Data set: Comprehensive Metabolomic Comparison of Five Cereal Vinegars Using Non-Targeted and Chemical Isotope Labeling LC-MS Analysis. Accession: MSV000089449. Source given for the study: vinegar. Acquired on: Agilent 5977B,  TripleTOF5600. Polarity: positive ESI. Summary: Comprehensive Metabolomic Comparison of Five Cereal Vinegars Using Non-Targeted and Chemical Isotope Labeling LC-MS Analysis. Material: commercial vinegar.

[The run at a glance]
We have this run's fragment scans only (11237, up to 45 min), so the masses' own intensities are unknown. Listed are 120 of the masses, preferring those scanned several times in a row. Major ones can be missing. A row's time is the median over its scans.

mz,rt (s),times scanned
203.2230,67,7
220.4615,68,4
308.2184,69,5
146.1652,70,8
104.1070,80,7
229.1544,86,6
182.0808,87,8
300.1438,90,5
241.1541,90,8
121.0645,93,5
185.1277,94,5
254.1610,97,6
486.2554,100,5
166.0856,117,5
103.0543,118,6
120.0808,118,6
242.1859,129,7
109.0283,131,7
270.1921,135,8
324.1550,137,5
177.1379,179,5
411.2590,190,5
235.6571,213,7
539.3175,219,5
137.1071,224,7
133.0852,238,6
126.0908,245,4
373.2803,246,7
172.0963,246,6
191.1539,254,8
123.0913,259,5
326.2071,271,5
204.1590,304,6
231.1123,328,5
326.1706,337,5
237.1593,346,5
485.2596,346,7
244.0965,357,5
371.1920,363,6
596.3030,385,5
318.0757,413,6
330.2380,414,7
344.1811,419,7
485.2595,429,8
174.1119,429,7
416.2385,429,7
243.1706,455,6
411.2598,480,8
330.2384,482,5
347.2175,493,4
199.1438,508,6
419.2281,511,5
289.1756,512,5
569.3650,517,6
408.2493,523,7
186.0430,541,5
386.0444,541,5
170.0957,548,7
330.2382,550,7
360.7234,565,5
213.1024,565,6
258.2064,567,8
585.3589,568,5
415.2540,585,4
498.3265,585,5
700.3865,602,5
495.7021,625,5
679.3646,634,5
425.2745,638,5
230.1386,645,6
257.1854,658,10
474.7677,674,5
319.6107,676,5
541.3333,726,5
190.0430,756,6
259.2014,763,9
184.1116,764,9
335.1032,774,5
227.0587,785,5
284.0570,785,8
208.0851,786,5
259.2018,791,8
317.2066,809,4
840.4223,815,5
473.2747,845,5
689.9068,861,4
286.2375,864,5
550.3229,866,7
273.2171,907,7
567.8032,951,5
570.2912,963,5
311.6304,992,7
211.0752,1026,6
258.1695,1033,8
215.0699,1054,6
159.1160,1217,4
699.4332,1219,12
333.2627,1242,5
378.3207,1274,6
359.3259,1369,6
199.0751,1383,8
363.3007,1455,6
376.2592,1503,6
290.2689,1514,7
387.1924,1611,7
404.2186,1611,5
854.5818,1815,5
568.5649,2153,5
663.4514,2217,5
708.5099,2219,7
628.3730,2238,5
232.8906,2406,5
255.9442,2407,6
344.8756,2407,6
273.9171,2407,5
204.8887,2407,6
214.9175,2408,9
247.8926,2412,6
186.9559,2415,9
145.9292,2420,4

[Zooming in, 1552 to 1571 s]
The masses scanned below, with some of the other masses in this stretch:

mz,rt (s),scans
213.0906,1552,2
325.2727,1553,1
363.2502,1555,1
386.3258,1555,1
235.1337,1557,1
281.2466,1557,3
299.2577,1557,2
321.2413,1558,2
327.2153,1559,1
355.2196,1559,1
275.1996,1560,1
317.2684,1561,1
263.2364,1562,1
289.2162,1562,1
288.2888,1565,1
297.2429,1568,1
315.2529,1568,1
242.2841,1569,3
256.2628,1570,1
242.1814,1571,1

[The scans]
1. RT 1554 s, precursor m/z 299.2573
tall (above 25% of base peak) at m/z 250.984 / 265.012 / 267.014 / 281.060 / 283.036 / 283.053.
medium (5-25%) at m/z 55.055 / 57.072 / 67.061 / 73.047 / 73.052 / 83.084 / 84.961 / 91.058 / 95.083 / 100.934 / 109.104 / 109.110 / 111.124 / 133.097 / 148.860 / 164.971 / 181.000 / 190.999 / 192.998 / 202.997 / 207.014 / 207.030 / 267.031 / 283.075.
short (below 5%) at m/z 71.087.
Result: Tentative composition C18H35O3+. Much of the strong signal is not assigned to this ion.

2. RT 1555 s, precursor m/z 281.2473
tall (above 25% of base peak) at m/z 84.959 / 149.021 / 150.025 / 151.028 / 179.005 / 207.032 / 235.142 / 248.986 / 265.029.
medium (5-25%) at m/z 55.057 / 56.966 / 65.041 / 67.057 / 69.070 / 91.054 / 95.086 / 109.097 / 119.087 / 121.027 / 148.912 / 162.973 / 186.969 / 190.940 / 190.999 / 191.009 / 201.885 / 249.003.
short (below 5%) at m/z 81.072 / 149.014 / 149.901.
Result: Tentative composition C18H33O2+. Much of the strong signal is not assigned to this ion.

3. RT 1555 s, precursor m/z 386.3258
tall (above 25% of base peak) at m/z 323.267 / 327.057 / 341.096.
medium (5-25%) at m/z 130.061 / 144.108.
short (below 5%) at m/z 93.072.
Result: Tentative composition C22H44NO4+. Much of the strong signal is not assigned to this ion.

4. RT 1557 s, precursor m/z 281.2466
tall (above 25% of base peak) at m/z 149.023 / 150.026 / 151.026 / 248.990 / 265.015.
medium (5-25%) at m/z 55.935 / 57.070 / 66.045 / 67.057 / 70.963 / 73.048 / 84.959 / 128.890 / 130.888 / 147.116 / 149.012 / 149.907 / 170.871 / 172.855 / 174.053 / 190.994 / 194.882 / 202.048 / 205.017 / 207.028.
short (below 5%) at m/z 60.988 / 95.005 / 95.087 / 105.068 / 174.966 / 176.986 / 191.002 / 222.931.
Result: Tentative composition C18H33O2+. This spectrum alone may not be enough to confirm it. Much of the strong signal is not assigned to this ion.

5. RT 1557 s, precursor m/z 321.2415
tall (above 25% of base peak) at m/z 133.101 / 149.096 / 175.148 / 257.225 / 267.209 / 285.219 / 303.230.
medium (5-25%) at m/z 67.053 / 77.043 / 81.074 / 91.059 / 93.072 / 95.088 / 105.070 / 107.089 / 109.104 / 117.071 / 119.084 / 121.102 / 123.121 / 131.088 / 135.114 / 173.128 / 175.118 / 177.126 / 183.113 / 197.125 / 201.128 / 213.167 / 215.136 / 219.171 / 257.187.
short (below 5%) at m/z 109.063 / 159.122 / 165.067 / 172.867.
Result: Composition C20H33O3+; not identified further. This scan alone may not settle the call.

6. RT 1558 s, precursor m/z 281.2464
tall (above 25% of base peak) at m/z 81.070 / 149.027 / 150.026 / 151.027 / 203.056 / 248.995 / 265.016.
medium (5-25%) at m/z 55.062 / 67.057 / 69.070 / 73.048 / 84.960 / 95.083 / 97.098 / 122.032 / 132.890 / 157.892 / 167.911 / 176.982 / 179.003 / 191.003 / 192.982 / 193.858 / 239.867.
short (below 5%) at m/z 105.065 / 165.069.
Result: Small ions: 81.070 C6H9+, 69.070 C5H9+. Formula: undetermined. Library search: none.

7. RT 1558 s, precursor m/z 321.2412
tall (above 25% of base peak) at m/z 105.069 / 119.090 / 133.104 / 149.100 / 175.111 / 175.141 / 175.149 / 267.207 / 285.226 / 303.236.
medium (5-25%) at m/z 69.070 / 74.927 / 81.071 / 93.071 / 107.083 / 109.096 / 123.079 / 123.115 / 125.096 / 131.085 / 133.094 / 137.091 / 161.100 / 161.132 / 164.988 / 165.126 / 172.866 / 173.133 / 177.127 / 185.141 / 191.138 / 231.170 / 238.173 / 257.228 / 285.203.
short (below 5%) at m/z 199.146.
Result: Composition C20H33O3+; not identified further. Much of the strong signal is not assigned to this ion.

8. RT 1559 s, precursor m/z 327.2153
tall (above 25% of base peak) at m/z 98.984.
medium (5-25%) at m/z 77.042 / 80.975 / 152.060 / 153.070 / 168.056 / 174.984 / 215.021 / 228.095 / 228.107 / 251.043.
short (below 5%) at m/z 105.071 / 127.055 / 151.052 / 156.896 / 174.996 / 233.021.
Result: Tentative composition C18H31O5+. This spectrum alone may not be enough to confirm it. Much of the strong signal is not assigned to this ion.

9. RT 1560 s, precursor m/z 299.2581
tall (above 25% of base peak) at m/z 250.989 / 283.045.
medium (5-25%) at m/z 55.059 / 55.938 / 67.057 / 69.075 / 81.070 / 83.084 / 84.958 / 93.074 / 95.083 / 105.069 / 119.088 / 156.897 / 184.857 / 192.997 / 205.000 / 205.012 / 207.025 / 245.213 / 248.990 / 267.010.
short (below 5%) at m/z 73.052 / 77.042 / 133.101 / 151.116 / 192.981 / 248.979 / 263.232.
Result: Tentative composition C18H35O3+. Much of the strong signal is not assigned to this ion.

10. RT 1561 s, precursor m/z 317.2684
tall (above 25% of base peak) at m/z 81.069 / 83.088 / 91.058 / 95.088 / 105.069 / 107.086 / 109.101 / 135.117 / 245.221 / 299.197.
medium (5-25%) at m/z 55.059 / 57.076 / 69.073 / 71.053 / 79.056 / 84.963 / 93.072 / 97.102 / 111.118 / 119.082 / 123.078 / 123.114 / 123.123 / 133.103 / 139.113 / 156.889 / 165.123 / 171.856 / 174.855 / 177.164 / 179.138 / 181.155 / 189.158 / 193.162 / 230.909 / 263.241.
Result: Tentative composition C18H37O4+. Much of the strong signal is not assigned to this ion.

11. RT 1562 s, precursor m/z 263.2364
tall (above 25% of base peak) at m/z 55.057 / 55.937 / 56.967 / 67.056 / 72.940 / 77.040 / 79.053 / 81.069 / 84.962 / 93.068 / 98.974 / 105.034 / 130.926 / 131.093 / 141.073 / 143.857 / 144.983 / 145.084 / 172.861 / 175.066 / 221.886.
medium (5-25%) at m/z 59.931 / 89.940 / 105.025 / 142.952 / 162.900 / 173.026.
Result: Tentative composition C18H31O+. May be an in-source fragment. Much of the strong signal is not assigned to this ion.

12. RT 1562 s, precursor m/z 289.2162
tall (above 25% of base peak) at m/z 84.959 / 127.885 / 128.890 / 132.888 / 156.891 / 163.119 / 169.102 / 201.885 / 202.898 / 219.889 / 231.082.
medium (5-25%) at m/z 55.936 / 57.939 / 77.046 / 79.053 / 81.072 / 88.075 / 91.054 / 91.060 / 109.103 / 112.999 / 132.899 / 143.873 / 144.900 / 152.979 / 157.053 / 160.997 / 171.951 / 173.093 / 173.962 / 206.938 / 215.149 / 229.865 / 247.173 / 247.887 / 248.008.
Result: Small ions: 91.054 C7H7+, 88.075 C4H10NO+. Formula: undetermined. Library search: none.

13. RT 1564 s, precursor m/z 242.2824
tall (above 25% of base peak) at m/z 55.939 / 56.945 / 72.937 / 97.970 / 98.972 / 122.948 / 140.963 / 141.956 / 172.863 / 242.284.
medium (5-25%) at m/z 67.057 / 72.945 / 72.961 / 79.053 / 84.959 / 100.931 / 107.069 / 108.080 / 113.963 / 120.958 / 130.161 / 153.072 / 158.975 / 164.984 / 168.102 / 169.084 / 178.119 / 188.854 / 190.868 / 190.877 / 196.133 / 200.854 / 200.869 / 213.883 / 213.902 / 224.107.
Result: Composition C16H36N+; not identified further. This scan alone may not settle the call. Much of the strong signal is not assigned to this ion.

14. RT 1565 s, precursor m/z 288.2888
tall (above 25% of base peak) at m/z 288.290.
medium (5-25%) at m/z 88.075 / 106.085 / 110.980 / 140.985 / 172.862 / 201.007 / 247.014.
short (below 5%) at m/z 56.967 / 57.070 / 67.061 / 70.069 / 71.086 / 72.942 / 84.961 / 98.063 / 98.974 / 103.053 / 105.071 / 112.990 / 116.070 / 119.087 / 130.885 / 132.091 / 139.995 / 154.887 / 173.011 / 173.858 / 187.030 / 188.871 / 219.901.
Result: Tentative composition C17H38NO2+.

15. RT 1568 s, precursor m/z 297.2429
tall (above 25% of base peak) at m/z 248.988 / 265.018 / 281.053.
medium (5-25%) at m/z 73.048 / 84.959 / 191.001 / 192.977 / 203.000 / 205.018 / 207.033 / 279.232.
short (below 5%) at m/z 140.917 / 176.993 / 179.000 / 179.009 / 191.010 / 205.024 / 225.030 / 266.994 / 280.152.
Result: Likely siloxane background ion.

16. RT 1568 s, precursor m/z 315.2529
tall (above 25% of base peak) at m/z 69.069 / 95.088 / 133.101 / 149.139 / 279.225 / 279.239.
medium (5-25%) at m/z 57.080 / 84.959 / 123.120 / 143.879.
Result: Tentative composition C18H35O4+.

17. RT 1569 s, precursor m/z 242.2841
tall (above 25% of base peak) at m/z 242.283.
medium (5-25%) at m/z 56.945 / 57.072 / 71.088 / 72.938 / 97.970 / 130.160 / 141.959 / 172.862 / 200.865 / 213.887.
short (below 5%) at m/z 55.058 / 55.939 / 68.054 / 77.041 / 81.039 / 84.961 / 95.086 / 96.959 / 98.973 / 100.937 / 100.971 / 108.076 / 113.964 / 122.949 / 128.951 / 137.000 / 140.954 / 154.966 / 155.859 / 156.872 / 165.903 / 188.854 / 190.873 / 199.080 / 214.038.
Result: Tentative composition C16H36N+.

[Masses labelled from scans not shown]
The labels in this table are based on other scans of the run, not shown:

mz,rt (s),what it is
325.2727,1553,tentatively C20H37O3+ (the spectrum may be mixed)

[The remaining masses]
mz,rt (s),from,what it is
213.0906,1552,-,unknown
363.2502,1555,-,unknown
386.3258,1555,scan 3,tentatively C22H44NO4+ (the spectrum may be mixed)
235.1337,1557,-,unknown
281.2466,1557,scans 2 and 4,tentatively C18H33O2+ (the spectrum may be mixed)
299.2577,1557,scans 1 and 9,tentatively C18H35O3+ (the spectrum may be mixed)
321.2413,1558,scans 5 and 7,probably C20H33O3+
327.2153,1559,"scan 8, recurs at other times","tentatively C18H31O5+ (the spectrum may be mixed) (perhaps background, or a peak's tail)"
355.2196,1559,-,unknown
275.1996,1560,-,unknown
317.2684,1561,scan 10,tentatively C18H37O4+ (the spectrum may be mixed)
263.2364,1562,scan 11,tentatively C18H31O+ (the spectrum may be mixed)
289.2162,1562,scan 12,unknown
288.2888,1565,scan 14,tentatively C17H38NO2+
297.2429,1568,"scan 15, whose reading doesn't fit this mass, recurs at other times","unknown (perhaps background, or a peak's tail)"
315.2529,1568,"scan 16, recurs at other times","tentatively C18H35O4+ (perhaps background, or a peak's tail)"
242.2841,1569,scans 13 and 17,probably C16H36N+ (the spectrum may be mixed)
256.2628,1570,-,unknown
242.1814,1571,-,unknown